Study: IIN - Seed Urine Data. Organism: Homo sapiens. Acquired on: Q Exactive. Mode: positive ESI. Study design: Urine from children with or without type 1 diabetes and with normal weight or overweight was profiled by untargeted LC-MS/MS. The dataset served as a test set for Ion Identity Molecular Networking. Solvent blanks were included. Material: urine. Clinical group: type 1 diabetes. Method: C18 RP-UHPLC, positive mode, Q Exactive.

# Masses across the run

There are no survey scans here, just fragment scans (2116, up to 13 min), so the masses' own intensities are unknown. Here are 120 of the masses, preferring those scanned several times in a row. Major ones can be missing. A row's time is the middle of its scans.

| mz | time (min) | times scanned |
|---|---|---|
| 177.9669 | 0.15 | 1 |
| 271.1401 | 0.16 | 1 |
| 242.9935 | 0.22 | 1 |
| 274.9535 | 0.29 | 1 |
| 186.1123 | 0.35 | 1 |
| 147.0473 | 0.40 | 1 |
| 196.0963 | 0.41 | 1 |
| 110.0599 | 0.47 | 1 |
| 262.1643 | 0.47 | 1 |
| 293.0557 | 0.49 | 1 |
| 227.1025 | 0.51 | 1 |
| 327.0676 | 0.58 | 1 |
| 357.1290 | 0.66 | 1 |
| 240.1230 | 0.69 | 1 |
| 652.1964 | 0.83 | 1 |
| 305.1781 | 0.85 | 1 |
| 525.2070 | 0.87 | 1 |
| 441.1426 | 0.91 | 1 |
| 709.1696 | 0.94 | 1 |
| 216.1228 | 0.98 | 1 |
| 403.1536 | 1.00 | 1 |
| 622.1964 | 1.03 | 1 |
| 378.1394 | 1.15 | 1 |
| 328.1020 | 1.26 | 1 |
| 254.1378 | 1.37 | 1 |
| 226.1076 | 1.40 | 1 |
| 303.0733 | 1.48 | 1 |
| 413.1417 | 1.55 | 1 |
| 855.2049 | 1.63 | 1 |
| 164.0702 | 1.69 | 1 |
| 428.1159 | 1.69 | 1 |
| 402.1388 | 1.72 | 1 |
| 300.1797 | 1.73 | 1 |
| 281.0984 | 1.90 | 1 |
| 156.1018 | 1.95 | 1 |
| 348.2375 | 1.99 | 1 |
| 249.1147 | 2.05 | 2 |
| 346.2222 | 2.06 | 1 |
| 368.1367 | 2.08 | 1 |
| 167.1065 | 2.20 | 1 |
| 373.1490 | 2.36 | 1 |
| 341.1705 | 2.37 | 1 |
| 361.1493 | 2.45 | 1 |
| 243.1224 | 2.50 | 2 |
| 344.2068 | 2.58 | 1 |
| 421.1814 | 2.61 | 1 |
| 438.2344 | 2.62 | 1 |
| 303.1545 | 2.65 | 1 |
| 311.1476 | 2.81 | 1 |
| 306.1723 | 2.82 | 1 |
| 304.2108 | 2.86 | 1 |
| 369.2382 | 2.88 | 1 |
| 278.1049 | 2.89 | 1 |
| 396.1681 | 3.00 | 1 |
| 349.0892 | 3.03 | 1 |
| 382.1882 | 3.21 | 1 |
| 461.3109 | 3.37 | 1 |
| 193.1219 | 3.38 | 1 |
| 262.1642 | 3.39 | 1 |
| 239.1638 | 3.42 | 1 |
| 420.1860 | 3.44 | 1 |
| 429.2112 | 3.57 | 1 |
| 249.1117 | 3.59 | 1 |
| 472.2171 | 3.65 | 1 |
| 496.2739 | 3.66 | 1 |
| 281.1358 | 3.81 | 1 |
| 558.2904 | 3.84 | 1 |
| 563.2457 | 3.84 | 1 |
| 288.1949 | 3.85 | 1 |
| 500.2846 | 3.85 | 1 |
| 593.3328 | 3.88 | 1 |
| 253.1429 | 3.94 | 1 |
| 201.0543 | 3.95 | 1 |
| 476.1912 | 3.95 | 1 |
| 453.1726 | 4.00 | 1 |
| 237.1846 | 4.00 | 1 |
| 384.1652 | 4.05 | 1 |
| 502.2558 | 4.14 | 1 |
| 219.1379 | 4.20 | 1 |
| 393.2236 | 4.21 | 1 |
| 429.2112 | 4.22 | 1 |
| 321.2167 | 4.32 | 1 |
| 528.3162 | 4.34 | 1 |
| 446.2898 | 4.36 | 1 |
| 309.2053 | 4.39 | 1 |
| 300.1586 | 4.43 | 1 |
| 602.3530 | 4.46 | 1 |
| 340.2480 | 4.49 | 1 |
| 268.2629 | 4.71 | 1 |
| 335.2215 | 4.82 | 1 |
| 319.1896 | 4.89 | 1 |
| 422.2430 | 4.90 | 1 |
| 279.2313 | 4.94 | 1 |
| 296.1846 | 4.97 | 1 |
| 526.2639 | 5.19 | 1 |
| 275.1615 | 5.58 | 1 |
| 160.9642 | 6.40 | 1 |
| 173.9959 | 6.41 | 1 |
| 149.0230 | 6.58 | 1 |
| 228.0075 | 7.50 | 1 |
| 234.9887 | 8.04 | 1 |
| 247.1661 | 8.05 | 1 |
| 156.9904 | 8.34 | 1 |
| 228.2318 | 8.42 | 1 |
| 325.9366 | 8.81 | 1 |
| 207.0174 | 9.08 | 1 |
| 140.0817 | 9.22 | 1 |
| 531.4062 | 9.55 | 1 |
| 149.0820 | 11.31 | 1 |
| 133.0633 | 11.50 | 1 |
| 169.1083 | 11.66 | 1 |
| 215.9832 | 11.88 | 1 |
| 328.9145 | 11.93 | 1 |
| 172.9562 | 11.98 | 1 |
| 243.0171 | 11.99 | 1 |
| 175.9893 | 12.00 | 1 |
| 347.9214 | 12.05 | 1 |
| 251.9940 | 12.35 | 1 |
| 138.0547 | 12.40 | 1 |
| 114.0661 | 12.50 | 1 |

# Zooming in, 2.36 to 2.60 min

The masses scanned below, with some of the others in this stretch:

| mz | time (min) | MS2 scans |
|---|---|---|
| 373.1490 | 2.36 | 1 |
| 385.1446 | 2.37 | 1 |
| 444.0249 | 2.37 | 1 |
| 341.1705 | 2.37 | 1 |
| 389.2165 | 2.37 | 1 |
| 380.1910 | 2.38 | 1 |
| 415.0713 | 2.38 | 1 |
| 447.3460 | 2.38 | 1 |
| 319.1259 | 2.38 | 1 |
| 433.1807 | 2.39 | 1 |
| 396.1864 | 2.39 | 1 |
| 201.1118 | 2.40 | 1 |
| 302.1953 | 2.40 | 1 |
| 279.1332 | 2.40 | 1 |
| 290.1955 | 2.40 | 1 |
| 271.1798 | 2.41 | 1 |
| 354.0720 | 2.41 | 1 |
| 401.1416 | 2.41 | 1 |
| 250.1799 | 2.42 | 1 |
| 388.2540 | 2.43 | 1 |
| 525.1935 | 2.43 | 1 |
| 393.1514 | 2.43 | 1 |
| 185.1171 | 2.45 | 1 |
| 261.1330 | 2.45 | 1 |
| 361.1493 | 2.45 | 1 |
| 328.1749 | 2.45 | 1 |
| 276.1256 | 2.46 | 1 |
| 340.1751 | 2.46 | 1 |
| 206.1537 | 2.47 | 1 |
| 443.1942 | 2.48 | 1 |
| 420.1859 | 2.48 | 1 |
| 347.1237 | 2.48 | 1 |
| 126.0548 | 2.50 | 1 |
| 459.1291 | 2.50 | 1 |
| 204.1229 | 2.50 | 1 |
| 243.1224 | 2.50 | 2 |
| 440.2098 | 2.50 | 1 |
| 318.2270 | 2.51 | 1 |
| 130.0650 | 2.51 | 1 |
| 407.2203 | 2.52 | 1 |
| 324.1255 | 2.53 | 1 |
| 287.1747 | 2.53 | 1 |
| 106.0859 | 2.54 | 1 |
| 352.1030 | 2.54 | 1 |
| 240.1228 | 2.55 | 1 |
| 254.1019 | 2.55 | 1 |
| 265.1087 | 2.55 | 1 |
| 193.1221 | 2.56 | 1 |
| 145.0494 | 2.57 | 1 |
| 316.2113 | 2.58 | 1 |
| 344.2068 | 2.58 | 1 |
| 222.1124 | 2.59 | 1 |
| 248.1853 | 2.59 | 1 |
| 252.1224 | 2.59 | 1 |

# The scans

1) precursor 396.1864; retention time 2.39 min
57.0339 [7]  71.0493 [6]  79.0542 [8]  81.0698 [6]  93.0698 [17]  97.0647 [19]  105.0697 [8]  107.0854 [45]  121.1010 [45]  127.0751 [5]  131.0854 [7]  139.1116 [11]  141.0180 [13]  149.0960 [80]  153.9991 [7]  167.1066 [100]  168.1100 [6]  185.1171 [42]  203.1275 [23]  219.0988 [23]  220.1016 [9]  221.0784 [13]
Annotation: Ion C16H30NO10+, likely [M+NH4]+ of C16H26O10; structure open. Confidence 0.99.
Peak formulas, by exact mass:
- m/z 57.0339 C3H5O+
- m/z 71.0493 C4H7O+
- m/z 79.0542 C6H7+
- m/z 81.0698 C6H9+
- m/z 93.0698 C7H9+
- m/z 97.0647 C6H9O+
- m/z 105.0697 C8H9+
- m/z 107.0854 C8H11+
- m/z 121.1010 C9H13+
- m/z 127.0751 C7H11O2+
- m/z 131.0854 C10H11+
- m/z 139.1116 C9H15O+
- m/z 141.0180 C6H5O4+
- m/z 149.0960 C10H13O+
- m/z 167.1066 C10H15O2+
- m/z 185.1171 C10H17O3+
- m/z 203.1275 C10H19O4+ loss of C6H11NO6

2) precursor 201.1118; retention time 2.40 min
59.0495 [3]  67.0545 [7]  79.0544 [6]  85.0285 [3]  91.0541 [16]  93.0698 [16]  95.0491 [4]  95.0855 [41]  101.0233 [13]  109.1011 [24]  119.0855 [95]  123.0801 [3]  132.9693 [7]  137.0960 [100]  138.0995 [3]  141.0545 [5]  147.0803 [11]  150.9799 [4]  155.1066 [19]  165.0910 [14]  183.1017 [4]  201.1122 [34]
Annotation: Ion formula C10H17O4+; adduct and structure open. Confidence 1.00.
Peak formulas, by exact mass:
- m/z 67.0545 C5H7+ loss of C5H10O4
- m/z 79.0544 C6H7+ loss of C4H10O4
- m/z 91.0541 C7H7+
- m/z 93.0698 C7H9+ loss of C3H8O4
- m/z 95.0855 C7H11+ loss of C3H6O4
- m/z 101.0233 C4H5O3+ loss of C6H12O
- m/z 109.1011 C8H13+ loss of C2H4O4
- m/z 119.0855 C9H11+
- m/z 137.0960 C9H13O+ loss of CH2O2 + H2O
- m/z 141.0545 C7H9O3+ loss of C3H8O
- m/z 147.0803 C10H11O+ loss of 3 H2O
- m/z 155.1066 C9H15O2+ loss of CH2O2
- m/z 165.0910 C10H13O2+ loss of 2 H2O
- m/z 183.1017 C10H15O3+ loss of H2O
- m/z 201.1122 precursor

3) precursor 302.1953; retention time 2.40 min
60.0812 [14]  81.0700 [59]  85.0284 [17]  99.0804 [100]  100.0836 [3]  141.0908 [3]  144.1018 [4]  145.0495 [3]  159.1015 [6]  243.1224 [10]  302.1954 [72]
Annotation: Ion C15H28NO5+, likely [M+H]+ of C15H27NO5; structure open. Confidence 0.94.
Candidates for C15H27NO5 [M+H]+, with the chance of each:
- CC1CCCC(CC(=O)OC(CC(=O)[O-])C[N+](C)(C)C)O1 (in silico), p=0.12
- CCC1CCC(CC(=O)OC(CC(=O)[O-])C[N+](C)(C)C)O1 (in silico), p=0.03
- none of these, p=0.85
Peak formulas, by exact mass:
- m/z 60.0812 C3H10N+
- m/z 81.0700 C6H9+
- m/z 85.0284 C4H5O2+
- m/z 99.0804 C6H11O+
- m/z 159.1015 C8H15O3+ loss of C7H13NO2
- m/z 243.1224 C12H19O5+ loss of C3H9N
- m/z 302.1954 precursor

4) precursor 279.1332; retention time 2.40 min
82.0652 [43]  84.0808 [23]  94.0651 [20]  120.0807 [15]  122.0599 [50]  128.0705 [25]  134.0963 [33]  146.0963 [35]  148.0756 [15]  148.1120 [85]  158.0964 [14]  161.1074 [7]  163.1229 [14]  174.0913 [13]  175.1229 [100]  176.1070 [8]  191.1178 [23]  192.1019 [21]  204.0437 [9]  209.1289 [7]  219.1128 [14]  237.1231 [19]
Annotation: Ion formula probably C14H19N2O4+. Confidence 0.52.
Peak formulas, by exact mass:
- m/z 82.0652 C5H8N+ loss of C9H11NO4
- m/z 84.0808 C5H10N+ loss of C9H9NO4
- m/z 94.0651 C6H8N+ loss of C8H11NO4
- m/z 120.0807 C8H10N+ loss of C6H9NO4
- m/z 122.0599 C7H8NO+ loss of C7H11NO3
- m/z 128.0705 C6H10NO2+ loss of C8H9NO2
- m/z 134.0963 C9H12N+ loss of C5H7NO4
- m/z 146.0963 C10H12N+ loss of C4H7NO4
- m/z 148.0756 C9H10NO+ loss of C5H9NO3
- m/z 148.1120 C10H14N+ loss of C4H5NO4
- m/z 158.0964 C11H12N+ loss of C3H7NO4
- m/z 161.1074 C10H13N2+ loss of C4H6O4
- m/z 163.1229 C10H15N2+ loss of C4H4O4
- m/z 174.0913 C11H12NO+ loss of C3H7NO3
- m/z 175.1229 C11H15N2+ loss of C3H4O4
- m/z 176.1070 C11H14NO+ loss of C3H5NO3
- m/z 191.1178 C11H15N2O+ loss of C3H4O3
- m/z 192.1019 C11H14NO2+ loss of C3H5NO2
- m/z 209.1289 C11H17N2O2+ loss of C3H2O2
- m/z 219.1128 C12H15N2O2+ loss of C2H4O2
- m/z 237.1231 C12H17N2O3+ loss of C2H2O

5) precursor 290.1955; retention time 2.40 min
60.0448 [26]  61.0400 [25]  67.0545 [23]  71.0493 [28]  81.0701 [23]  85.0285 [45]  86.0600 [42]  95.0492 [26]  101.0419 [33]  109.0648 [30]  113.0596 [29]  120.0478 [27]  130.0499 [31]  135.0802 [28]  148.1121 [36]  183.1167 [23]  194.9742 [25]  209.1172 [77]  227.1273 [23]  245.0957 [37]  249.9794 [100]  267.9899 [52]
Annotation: Ion formula probably C14H28NO5+. This scan alone may not settle the call. Confidence 0.83.
Peak formulas, by exact mass:
- m/z 60.0448 C2H6NO+
- m/z 67.0545 C5H7+
- m/z 71.0493 C4H7O+
- m/z 81.0701 C6H9+
- m/z 85.0285 C4H5O2+
- m/z 86.0600 C4H8NO+
- m/z 95.0492 C6H7O+
- m/z 109.0648 C7H9O+
- m/z 113.0596 C6H9O2+ loss of C8H19NO3
- m/z 130.0499 C5H8NO3+ loss of C9H20O2
- m/z 135.0802 C9H11O+
- m/z 148.1121 C10H14N+
- m/z 209.1172 C12H17O3+
- m/z 227.1273 C12H19O4+

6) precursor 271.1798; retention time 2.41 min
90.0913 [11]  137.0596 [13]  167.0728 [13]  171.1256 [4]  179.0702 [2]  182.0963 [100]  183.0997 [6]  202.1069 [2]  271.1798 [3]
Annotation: Doxylamine, CN(C)CCOC(C)(c1ccccc1)c1ccccn1 or a close isomer (C17H22N2O, [M+H]+). Confidence 0.93. Class: Benzene and substituted derivatives.
Candidates for C17H22N2O [M+H]+, with the chance of each:
- Doxylamine, CN(C)CCOC(C)(c1ccccc1)c1ccccn1, p=0.43
- none of these, p=0.57
Peak formulas, by exact mass:
- m/z 90.0913 C4H12NO+ loss of C13H11N
- m/z 167.0728 C12H9N+•
- m/z 182.0963 C13H12N+ loss of C4H11NO
- m/z 271.1798 precursor

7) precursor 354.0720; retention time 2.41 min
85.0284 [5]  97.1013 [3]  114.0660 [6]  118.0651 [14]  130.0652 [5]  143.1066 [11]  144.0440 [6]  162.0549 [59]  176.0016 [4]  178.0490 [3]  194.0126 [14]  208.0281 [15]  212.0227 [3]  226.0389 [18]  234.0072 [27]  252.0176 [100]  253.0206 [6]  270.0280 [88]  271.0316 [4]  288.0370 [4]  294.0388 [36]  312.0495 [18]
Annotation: Fragments with one fitting formula: 143.1066 C8H15O2+, 130.0652 C9H8N+, 118.0651 C8H8N+, 114.0660 C4H8N3O+. Formula candidates: C9H18N5O6P2+, score 0.11. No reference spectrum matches.

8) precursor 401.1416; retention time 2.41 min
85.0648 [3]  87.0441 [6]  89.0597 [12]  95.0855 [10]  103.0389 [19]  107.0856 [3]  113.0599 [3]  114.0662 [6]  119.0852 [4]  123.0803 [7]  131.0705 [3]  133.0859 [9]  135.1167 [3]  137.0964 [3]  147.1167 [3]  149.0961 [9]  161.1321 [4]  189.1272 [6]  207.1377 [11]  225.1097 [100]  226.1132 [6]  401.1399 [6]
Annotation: Comes out with scan 1, and together they fit one molecule, C16H26O10, as [M+NH4]+ there and [M+Na]+ here. So this ion is probably C16H26NaO10+.
Peak formulas, by exact mass:
- m/z 87.0441 C4H7O2+
- m/z 89.0597 C4H9O2+
- m/z 95.0855 C7H11+
- m/z 103.0389 C4H7O3+
- m/z 123.0803 C8H11O+
- m/z 133.0859 C6H13O3+
- m/z 149.0961 C10H13O+
- m/z 189.1272 C13H17O+
- m/z 207.1377 C13H19O2+ loss of C3H7NaO8
- m/z 225.1097 C10H18NaO4+ loss of C6H8O6
- m/z 401.1399 precursor

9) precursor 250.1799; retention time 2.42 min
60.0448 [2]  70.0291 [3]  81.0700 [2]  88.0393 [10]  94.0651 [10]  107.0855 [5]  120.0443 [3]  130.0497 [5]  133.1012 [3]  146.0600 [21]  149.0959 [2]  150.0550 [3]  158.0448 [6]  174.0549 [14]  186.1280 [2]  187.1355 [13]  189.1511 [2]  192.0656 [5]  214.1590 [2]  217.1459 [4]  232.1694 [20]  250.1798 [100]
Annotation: Ion C15H24NO2+, likely [M+H]+ of C15H23NO2; structure open. Confidence 0.80.
Peak formulas, by exact mass:
- m/z 60.0448 C2H6NO+ loss of C13H18O
- m/z 70.0291 C3H4NO+ loss of C12H20O
- m/z 81.0700 C6H9+ loss of C9H15NO2
- m/z 88.0393 C3H6NO2+ loss of C12H18
- m/z 94.0651 C6H8N+ loss of C9H16O2
- m/z 107.0855 C8H11+ loss of C7H13NO2
- m/z 120.0443 C7H6NO+ loss of C8H18O
- m/z 133.1012 C10H13+ loss of C5H11NO2
- m/z 149.0959 C10H13O+ loss of C5H11NO
- m/z 150.0550 C8H8NO2+ loss of C7H16
- m/z 186.1280 C13H16N+
- m/z 187.1355 C13H17N+•
- m/z 214.1590 C15H20N+ loss of 2 H2O
- m/z 217.1459 C14H19NO+•
- m/z 232.1694 C15H22NO+ loss of H2O
- m/z 250.1798 precursor

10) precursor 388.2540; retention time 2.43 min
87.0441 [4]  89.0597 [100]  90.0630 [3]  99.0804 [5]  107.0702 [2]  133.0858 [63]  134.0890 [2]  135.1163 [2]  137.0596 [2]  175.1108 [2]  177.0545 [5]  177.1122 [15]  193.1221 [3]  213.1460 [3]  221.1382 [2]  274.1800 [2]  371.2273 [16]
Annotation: [M+NH4]+ of C16H34O9, probably Octaethylene glycol, OCCOCCOCCOCCOCCOCCOCCOCCO. Confidence 0.88. Class: Organooxygen compounds.
Candidates for C16H34O9 [M+NH4]+, with the chance of each:
- Octaethylene glycol, OCCOCCOCCOCCOCCOCCOCCOCCO, p=0.88
- none of these, p=0.12
Peak formulas, by exact mass:
- m/z 89.0597 C4H9O2+ (*CCOCCO)
- m/z 99.0804 C6H11O+
- m/z 133.0858 C6H13O3+ (*CCOCCOCCO)
- m/z 177.0545 C10H9O3+
- m/z 177.1122 C8H17O4+ (*CCOCCOCCOCCO)
- m/z 371.2273 C16H35O9+ loss of NH3

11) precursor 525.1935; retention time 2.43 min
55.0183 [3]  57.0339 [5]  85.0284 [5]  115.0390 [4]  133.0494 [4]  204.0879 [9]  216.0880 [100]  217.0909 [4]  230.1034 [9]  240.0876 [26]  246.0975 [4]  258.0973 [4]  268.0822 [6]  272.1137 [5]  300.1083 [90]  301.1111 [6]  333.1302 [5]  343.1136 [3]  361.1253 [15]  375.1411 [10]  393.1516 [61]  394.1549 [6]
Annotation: Tentatively COC(=O)NC(C(=O)OC)C(O)Cc1c(C)nc2n(C)c3c(ncn3C3OC(CO)C(O)C3O)c(=O)n12 (C21H28N6O10, [M+H]+). Confidence 0.59. Class: Purine nucleosides.
Candidates for C21H28N6O10 [M+H]+, with the chance of each:
- COC(=O)NC(C(=O)OC)C(O)Cc1c(C)nc2n(C)c3c(ncn3C3OC(CO)C(O)C3O)c(=O)n12, p=0.59
- none of these, p=0.41
Peak formulas, by exact mass:
- m/z 57.0339 C3H5O+
- m/z 85.0284 C4H5O2+
- m/z 204.0879 C9H10N5O+
- m/z 216.0880 C10H10N5O+
- m/z 230.1034 C11H12N5O+
- m/z 393.1516 C16H21N6O6+ loss of C5H8O4

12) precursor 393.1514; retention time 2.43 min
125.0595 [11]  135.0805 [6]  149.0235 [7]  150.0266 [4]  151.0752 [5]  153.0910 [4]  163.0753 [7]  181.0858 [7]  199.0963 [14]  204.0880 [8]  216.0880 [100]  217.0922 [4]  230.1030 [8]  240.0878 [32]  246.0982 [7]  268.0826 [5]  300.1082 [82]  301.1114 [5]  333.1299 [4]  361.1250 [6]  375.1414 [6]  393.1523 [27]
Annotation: Tentatively COC(=O)NC(C(=O)OC)C(O)Cc1c(C)nc2n(C)c3nc[nH]c3c(=O)n12 (C16H20N6O6, [M+H]+). This scan alone may not settle the call. Confidence 0.61.
Candidates for C16H20N6O6 [M+H]+, with the chance of each:
- COC(=O)NC(C(=O)OC)C(O)Cc1c(C)nc2n(C)c3nc[nH]c3c(=O)n12, p=0.61
- none of these, p=0.39
Peak formulas, by exact mass:
- m/z 125.0595 C7H9O2+
- m/z 135.0805 C9H11O+
- m/z 149.0235 C8H5O3+
- m/z 151.0752 C9H11O2+
- m/z 163.0753 C10H11O2+
- m/z 181.0858 C10H13O3+
- m/z 199.0963 C10H15O4+ loss of C6H6N6O2
- m/z 204.0880 C9H10N5O+ loss of C7H11NO5
- m/z 216.0880 C10H10N5O+ loss of C6H11NO5
- m/z 240.0878 C12H10N5O+ loss of C4H11NO5
- m/z 300.1082 C14H14N5O3+ loss of C2H7NO3
- m/z 361.1250 C15H17N6O5+ loss of CH4O
- m/z 375.1414 C16H19N6O5+ loss of H2O
- m/z 393.1523 precursor

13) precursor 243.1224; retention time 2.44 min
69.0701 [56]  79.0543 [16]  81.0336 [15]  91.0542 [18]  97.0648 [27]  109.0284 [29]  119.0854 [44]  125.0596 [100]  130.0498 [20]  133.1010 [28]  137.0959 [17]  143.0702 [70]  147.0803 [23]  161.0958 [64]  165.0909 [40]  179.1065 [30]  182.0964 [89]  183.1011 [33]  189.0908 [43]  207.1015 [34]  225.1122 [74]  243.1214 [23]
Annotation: Ion formula C12H19O5+; adduct and structure open. Confidence 1.00.
Peak formulas, by exact mass:
- m/z 69.0701 C5H9+ loss of C7H10O5
- m/z 79.0543 C6H7+ loss of C6H12O5
- m/z 81.0336 C5H5O+ loss of C7H14O4
- m/z 91.0542 C7H7+ loss of C5H12O5
- m/z 97.0648 C6H9O+ loss of C6H10O4
- m/z 109.0284 C6H5O2+ loss of C6H14O3
- m/z 119.0854 C9H11+ loss of C3H8O5
- m/z 125.0596 C7H9O2+ loss of C5H10O3
- m/z 133.1010 C10H13+ loss of C2H6O5
- m/z 137.0959 C9H13O+ loss of C3H6O4
- m/z 143.0702 C7H11O3+ loss of C5H8O2
- m/z 147.0803 C10H11O+
- m/z 161.0958 C11H13O+
- m/z 165.0909 C10H13O2+ loss of C2H6O3
- m/z 179.1065 C11H15O2+ loss of CH2O2 + H2O
- m/z 189.0908 C12H13O2+ loss of 3 H2O
- m/z 207.1015 C12H15O3+ loss of 2 H2O
- m/z 225.1122 C12H17O4+ loss of H2O
- m/z 243.1214 precursor

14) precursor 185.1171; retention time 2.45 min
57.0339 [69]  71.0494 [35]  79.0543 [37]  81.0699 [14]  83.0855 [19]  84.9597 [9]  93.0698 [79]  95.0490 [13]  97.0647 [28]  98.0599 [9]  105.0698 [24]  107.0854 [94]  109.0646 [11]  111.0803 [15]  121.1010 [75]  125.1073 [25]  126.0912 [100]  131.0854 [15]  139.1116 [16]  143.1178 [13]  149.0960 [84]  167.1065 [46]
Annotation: Ion C10H17O3+, likely [M+H]+ of C10H16O3; structure open. Confidence 0.78.
Peak formulas, by exact mass:
- m/z 57.0339 C3H5O+ loss of C7H12O2
- m/z 71.0494 C4H7O+ loss of C6H10O2
- m/z 79.0543 C6H7+ loss of C4H10O3
- m/z 81.0699 C6H9+ loss of C4H8O3
- m/z 83.0855 C6H11+ loss of C4H6O3
- m/z 93.0698 C7H9+ loss of C3H8O3
- m/z 95.0490 C6H7O+ loss of C4H10O2
- m/z 97.0647 C6H9O+ loss of C4H8O2
- m/z 105.0698 C8H9+
- m/z 107.0854 C8H11+ loss of C2H6O3
- m/z 109.0646 C7H9O+ loss of C3H8O2
- m/z 111.0803 C7H11O+ loss of C3H6O2
- m/z 121.1010 C9H13+ loss of CH2O2 + H2O
- m/z 131.0854 C10H11+ loss of 3 H2O
- m/z 139.1116 C9H15O+ loss of CH2O2
- m/z 149.0960 C10H13O+ loss of 2 H2O
- m/z 167.1065 C10H15O2+ loss of H2O

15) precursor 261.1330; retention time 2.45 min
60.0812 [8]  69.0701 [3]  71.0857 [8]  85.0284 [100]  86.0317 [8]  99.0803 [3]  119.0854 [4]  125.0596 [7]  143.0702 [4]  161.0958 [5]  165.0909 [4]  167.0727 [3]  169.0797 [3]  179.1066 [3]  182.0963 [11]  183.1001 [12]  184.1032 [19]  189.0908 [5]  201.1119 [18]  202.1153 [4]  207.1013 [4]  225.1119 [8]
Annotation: Ion C12H21O6+, likely [M+H]+ of C12H20O6; structure open. This scan alone may not settle the call. Confidence 0.83.
Peak formulas, by exact mass:
- m/z 71.0857 C5H11+ loss of C7H10O6
- m/z 85.0284 C4H5O2+ loss of C8H16O4
- m/z 125.0596 C7H9O2+ loss of C5H12O4
- m/z 143.0702 C7H11O3+ loss of C5H10O3
- m/z 161.0958 C11H13O+
- m/z 189.0908 C12H13O2+
- m/z 201.1119 C10H17O4+ loss of C2H4O2
- m/z 207.1013 C12H15O3+ loss of 3 H2O
- m/z 225.1119 C12H17O4+ loss of 2 H2O

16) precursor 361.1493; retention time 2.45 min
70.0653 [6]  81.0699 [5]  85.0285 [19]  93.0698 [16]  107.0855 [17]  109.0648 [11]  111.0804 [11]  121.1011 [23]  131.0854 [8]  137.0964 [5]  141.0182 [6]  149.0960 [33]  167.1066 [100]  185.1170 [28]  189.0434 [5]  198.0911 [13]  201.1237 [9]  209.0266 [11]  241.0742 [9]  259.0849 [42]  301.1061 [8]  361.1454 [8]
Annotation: Appears at about the same time as scan 1, and together they fit one molecule, C16H26O10, as [M+NH4]+ there and [M+H-H2O]+ here. That would make the ion C16H25O9+.
Peak formulas, by exact mass:
- m/z 81.0699 C6H9+
- m/z 85.0285 C4H5O2+
- m/z 93.0698 C7H9+
- m/z 107.0855 C8H11+
- m/z 109.0648 C7H9O+
- m/z 111.0804 C7H11O+
- m/z 121.1011 C9H13+
- m/z 131.0854 C10H11+
- m/z 137.0964 C9H13O+
- m/z 141.0182 C6H5O4+
- m/z 149.0960 C10H13O+
- m/z 167.1066 C10H15O2+ loss of C6H10O7
- m/z 185.1170 C10H17O3+ loss of C6H8O6
- m/z 361.1454 precursor

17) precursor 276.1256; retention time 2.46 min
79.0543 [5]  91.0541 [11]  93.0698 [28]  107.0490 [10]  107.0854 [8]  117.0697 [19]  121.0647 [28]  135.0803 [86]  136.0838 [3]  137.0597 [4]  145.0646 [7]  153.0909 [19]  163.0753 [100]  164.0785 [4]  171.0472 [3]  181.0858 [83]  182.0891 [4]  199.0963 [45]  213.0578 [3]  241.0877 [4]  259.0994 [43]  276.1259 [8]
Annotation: Ion formula C12H22NO4S+; adduct and structure open. Confidence 0.99.
Peak formulas, by exact mass:
- m/z 79.0543 C6H7+ loss of C6H15NO4S
- m/z 91.0541 C7H7+
- m/z 93.0698 C7H9+ loss of C5H13NO4S
- m/z 107.0490 C7H7O+
- m/z 107.0854 C8H11+ loss of C4H11NO4S
- m/z 117.0697 C9H9+
- m/z 121.0647 C8H9O+
- m/z 135.0803 C9H11O+
- m/z 145.0646 C10H9O+
- m/z 153.0909 C9H13O2+ loss of C3H9NO2S
- m/z 163.0753 C10H11O2+
- m/z 181.0858 C10H13O3+
- m/z 199.0963 C10H15O4+ loss of C2H7NS
- m/z 259.0994 C12H19O4S+ loss of NH3
- m/z 276.1259 precursor

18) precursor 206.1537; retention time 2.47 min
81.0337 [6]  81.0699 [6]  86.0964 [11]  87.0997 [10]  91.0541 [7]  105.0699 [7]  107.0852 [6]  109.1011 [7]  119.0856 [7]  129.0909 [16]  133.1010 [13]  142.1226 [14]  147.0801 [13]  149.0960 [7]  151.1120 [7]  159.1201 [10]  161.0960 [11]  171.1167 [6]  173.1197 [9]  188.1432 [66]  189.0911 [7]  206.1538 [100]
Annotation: Ion C13H20NO+, likely [M+H]+ of C13H19NO; structure open. Confidence 0.72.
Peak formulas, by exact mass:
- m/z 81.0337 C5H5O+ loss of C8H15N
- m/z 81.0699 C6H9+ loss of C7H11NO
- m/z 86.0964 C5H12N+ loss of C8H8O
- m/z 91.0541 C7H7+ loss of C6H13NO
- m/z 105.0699 C8H9+ loss of C5H11NO
- m/z 107.0852 C8H11+ loss of C5H9NO
- m/z 109.1011 C8H13+ loss of C5H7NO
- m/z 119.0856 C9H11+ loss of C4H9NO
- m/z 133.1010 C10H13+ loss of C3H7NO
- m/z 142.1226 C8H16NO+ loss of C5H4
- m/z 147.0801 C10H11O+ loss of C3H9N
- m/z 149.0960 C10H13O+ loss of C3H7N
- m/z 151.1120 C10H15O+ loss of C3H5N
- m/z 161.0960 C11H13O+ loss of C2H7N
- m/z 171.1167 C13H15+ loss of H2O + NH3
- m/z 173.1197 C12H15N+•
- m/z 188.1432 C13H18N+ loss of H2O
- m/z 206.1538 precursor

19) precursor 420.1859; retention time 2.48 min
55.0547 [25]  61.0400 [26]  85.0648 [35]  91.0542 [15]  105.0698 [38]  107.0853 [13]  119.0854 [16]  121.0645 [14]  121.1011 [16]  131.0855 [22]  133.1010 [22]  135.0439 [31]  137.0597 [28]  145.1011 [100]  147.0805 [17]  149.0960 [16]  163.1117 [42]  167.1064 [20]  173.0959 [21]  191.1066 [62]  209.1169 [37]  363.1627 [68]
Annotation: Ion C18H30NO10+, likely [M+NH4]+ of C18H26O10; structure open. This scan alone may not settle the call. Confidence 0.92.
Peak formulas, by exact mass:
- m/z 55.0547 C4H7+
- m/z 85.0648 C5H9O+
- m/z 91.0542 C7H7+
- m/z 105.0698 C8H9+
- m/z 107.0853 C8H11+
- m/z 119.0854 C9H11+
- m/z 121.0645 C8H9O+
- m/z 121.1011 C9H13+
- m/z 131.0855 C10H11+
- m/z 133.1010 C10H13+
- m/z 135.0439 C8H7O2+
- m/z 137.0597 C8H9O2+
- m/z 145.1011 C11H13+
- m/z 147.0805 C10H11O+
- m/z 149.0960 C10H13O+
- m/z 163.1117 C11H15O+
- m/z 167.1064 C10H15O2+
- m/z 173.0959 C12H13O+
- m/z 191.1066 C12H15O2+
- m/z 209.1169 C12H17O3+

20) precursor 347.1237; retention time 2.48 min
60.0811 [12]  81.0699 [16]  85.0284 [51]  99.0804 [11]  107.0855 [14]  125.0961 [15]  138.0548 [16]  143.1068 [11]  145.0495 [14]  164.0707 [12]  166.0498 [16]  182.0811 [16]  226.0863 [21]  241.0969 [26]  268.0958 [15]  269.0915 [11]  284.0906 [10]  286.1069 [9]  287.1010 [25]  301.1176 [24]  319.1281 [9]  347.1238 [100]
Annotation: Ion C17H19N2O6+; neutral C17H18N2O6, RDBE 10; structure open.
Peak formulas, by exact mass:
- m/z 60.0811 C3H10N+
- m/z 81.0699 C6H9+
- m/z 85.0284 C4H5O2+
- m/z 99.0804 C6H11O+
- m/z 107.0855 C8H11+
- m/z 125.0961 C8H13O+
- m/z 138.0548 C7H8NO2+
- m/z 145.0495 C6H9O4+
- m/z 164.0707 C9H10NO2+ loss of C8H9NO4
- m/z 166.0498 C8H8NO3+ loss of C9H11NO3
- m/z 182.0811 C9H12NO3+ loss of C8H7NO3
- m/z 226.0863 C14H12NO2+ loss of C3H7NO4
- m/z 241.0969 C14H13N2O2+ loss of C3H6O4
- m/z 268.0958 C16H14NO3+ loss of CH5NO3
- m/z 269.0915 C15H13N2O3+ loss of C2H6O3
- m/z 284.0906 C16H14NO4+ loss of CH5NO2
- m/z 286.1069 C16H16NO4+ loss of CH3NO2
- m/z 287.1010 C15H15N2O4+ loss of C2H4O2
- m/z 301.1176 C16H17N2O4+ loss of CH2O2
- m/z 319.1281 C16H19N2O5+ loss of CO
- m/z 347.1238 precursor

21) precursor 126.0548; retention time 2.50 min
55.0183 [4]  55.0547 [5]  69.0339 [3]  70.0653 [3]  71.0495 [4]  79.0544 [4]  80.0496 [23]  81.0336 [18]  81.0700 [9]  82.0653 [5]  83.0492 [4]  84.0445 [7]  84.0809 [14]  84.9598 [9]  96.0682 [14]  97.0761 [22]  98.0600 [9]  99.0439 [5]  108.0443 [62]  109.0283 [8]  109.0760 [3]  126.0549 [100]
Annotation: Ion C6H8NO2+, likely [M+H]+ of C6H7NO2; structure open. Confidence 0.87.
Peak formulas, by exact mass:
- m/z 55.0183 C3H3O+ loss of C3H5NO
- m/z 55.0547 C4H7+ loss of C2HNO2
- m/z 69.0339 C4H5O+ loss of C2H3NO
- m/z 70.0653 C4H8N+ loss of C2O2
- m/z 71.0495 C4H7O+ loss of C2HNO
- m/z 80.0496 C5H6N+ loss of CH2O2
- m/z 81.0336 C5H5O+ loss of CH3NO
- m/z 82.0653 C5H8N+ loss of CO2
- m/z 83.0492 C5H7O+ loss of HNCO
- m/z 84.0445 C4H6NO+ loss of C2H2O
- m/z 98.0600 C5H8NO+ loss of CO
- m/z 99.0439 C5H7O2+ loss of HCN
- m/z 108.0443 C6H6NO+ loss of H2O
- m/z 109.0283 C6H5O2+ loss of NH3
- m/z 126.0549 precursor

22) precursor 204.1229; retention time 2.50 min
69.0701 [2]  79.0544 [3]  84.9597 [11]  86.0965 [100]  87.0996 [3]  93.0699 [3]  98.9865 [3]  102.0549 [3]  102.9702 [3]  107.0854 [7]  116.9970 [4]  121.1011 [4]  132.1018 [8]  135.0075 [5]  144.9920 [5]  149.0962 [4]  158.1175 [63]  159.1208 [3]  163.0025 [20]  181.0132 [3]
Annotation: Ion formula C9H18NO4+; adduct and structure open. Confidence 1.00. Class: Carboxylic acids and derivatives.
Peak formulas, by exact mass:
- m/z 86.0965 C5H12N+ loss of C4H6O4
- m/z 107.0854 C8H11+
- m/z 132.1018 C6H14NO2+ loss of C3H4O2
- m/z 158.1175 C8H16NO2+ loss of CH2O2

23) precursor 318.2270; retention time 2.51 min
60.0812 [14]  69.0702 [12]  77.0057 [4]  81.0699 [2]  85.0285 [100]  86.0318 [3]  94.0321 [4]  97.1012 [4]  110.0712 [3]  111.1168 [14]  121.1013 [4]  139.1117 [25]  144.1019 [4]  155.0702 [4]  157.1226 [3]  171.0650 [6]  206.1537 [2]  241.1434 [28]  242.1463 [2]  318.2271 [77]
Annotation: Lipid: CAR 9:0;O (C16H31NO5, [M+H]+).
Peak formulas, by exact mass:
- m/z 60.0812 C3H10N+
- m/z 69.0702 C5H9+
- m/z 85.0285 C4H5O2+
- m/z 97.1012 C7H13+
- m/z 111.1168 C8H15+
- m/z 139.1117 C9H15O+ loss of C7H17NO4
- m/z 171.0650 C8H11O4+
- m/z 241.1434 C13H21O4+
- m/z 318.2271 precursor

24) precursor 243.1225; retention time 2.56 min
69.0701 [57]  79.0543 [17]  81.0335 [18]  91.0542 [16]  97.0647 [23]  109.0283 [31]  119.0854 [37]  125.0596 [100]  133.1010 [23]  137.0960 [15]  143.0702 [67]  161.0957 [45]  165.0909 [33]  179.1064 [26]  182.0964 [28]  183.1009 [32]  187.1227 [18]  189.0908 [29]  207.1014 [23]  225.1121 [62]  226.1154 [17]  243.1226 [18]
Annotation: Comes out with scan 15, and the two masses fit one molecule, C12H20O6, as [M+H]+ there and [M+H-H2O]+ here. So this ion is probably C12H19O5+.
Peak formulas, by exact mass:
- m/z 69.0701 C5H9+ loss of C7H10O5
- m/z 79.0543 C6H7+ loss of C6H12O5
- m/z 81.0335 C5H5O+ loss of C7H14O4
- m/z 91.0542 C7H7+ loss of C5H12O5
- m/z 97.0647 C6H9O+ loss of C6H10O4
- m/z 109.0283 C6H5O2+ loss of C6H14O3
- m/z 119.0854 C9H11+ loss of C3H8O5
- m/z 125.0596 C7H9O2+ loss of C5H10O3
- m/z 133.1010 C10H13+ loss of C2H6O5
- m/z 137.0960 C9H13O+ loss of C3H6O4
- m/z 143.0702 C7H11O3+ loss of C5H8O2
- m/z 161.0957 C11H13O+
- m/z 165.0909 C10H13O2+ loss of C2H6O3
- m/z 179.1064 C11H15O2+ loss of CH2O2 + H2O
- m/z 183.1009 C10H15O3+ loss of C2H4O2
- m/z 189.0908 C12H13O2+ loss of 3 H2O
- m/z 207.1014 C12H15O3+ loss of 2 H2O
- m/z 225.1121 C12H17O4+ loss of H2O
- m/z 243.1226 precursor

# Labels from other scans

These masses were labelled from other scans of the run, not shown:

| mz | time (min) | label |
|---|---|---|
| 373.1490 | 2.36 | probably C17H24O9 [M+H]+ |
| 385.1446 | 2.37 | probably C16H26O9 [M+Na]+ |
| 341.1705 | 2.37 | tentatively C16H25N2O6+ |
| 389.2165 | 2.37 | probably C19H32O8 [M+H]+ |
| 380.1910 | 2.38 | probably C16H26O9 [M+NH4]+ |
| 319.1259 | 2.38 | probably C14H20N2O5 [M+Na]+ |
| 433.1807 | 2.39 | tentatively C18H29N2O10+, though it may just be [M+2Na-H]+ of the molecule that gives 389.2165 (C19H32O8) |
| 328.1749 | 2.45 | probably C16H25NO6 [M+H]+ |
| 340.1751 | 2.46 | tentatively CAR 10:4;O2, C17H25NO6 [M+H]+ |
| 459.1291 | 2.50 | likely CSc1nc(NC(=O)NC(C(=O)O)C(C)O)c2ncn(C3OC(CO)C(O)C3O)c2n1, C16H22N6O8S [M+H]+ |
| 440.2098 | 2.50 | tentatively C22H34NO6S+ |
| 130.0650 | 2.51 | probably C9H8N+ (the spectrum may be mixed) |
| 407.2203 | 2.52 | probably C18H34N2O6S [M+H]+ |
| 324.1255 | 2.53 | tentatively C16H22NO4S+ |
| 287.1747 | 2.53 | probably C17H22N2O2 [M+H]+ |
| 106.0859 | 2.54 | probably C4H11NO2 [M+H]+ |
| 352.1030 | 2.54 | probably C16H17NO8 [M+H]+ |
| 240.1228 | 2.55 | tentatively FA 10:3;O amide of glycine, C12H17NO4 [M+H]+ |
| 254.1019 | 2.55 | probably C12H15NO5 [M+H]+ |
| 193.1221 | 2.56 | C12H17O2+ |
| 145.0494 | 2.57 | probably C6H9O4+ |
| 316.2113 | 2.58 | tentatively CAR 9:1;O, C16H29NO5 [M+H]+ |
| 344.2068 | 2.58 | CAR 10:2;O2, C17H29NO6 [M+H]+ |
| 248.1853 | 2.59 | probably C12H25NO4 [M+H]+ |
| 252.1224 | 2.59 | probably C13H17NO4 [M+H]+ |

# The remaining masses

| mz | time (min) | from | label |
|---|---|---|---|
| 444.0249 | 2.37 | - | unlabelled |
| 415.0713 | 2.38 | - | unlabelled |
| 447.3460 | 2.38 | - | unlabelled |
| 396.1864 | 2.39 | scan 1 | probably C16H26O10 [M+NH4]+ |
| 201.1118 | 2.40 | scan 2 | C10H17O4+ |
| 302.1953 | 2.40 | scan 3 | probably C15H27NO5 [M+H]+ |
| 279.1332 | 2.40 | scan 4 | tentatively C14H19N2O4+ |
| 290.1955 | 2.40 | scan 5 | tentatively C14H28NO5+ |
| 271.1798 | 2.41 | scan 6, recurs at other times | Doxylamine or an isomer, C17H22N2O [M+H]+ (perhaps background, or a peak's tail) |
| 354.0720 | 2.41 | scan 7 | unlabelled |
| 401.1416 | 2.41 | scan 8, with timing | probably [M+Na]+ of the molecule that gives 396.1864 (C16H26O10) |
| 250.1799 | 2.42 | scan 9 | probably C15H23NO2 [M+H]+ |
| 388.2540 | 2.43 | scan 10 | likely Octaethylene glycol, C16H34O9 [M+NH4]+, usually a lab contaminant |
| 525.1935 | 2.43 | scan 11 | tentatively COC(=O)NC(C(=O)OC)C(O)Cc1c(C)nc2n(C)c3c(ncn3C3OC(CO)C(O)C3O)c(=O)n12, C21H28N6O10 [M+H]+ |
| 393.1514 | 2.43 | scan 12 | tentatively COC(=O)NC(C(=O)OC)C(O)Cc1c(C)nc2n(C)c3nc[nH]c3c(=O)n12, C16H20N6O6 [M+H]+ |
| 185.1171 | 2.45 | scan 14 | probably C10H16O3 [M+H]+ |
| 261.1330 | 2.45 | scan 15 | probably C12H20O6 [M+H]+ |
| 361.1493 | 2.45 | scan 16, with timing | probably [M+H-H2O]+ of the molecule that gives 396.1864 (C16H26O10) |
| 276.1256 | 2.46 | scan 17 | C12H22NO4S+ |
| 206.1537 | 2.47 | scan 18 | probably C13H19NO [M+H]+ |
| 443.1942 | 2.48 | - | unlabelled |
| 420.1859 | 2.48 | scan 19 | probably C18H26O10 [M+NH4]+ |
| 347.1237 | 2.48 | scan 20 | C17H19N2O6+ |
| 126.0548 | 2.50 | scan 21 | probably C6H7NO2 [M+H]+ |
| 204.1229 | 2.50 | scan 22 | C9H18NO4+ |
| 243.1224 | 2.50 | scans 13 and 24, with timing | probably [M+H-H2O]+ of the molecule that gives 261.1330 (C12H20O6) |
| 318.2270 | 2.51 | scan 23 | CAR 9:0;O, C16H31NO5 [M+H]+ |
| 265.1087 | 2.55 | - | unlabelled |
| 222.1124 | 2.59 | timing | probably [M+H-H2O]+ of the molecule that gives 240.1228 (tentatively FA 10:3;O amide of glycine) |

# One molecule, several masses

- At 2.39 min, 3 masses probably come from one molecule, C16H26O10: 396.1864 [M+NH4]+, 401.1416 [M+Na]+ and 361.1493 [M+H-H2O]+.
- At 2.45 min, 2 masses probably come from one molecule, C12H20O6: 261.1330 [M+H]+ and 243.1224 [M+H-H2O]+.
- At 2.55 min, 2 masses probably come from one molecule, tentatively FA 10:3;O amide of glycine (C12H17NO4): 240.1228 [M+H]+ and 222.1124 [M+H-H2O]+.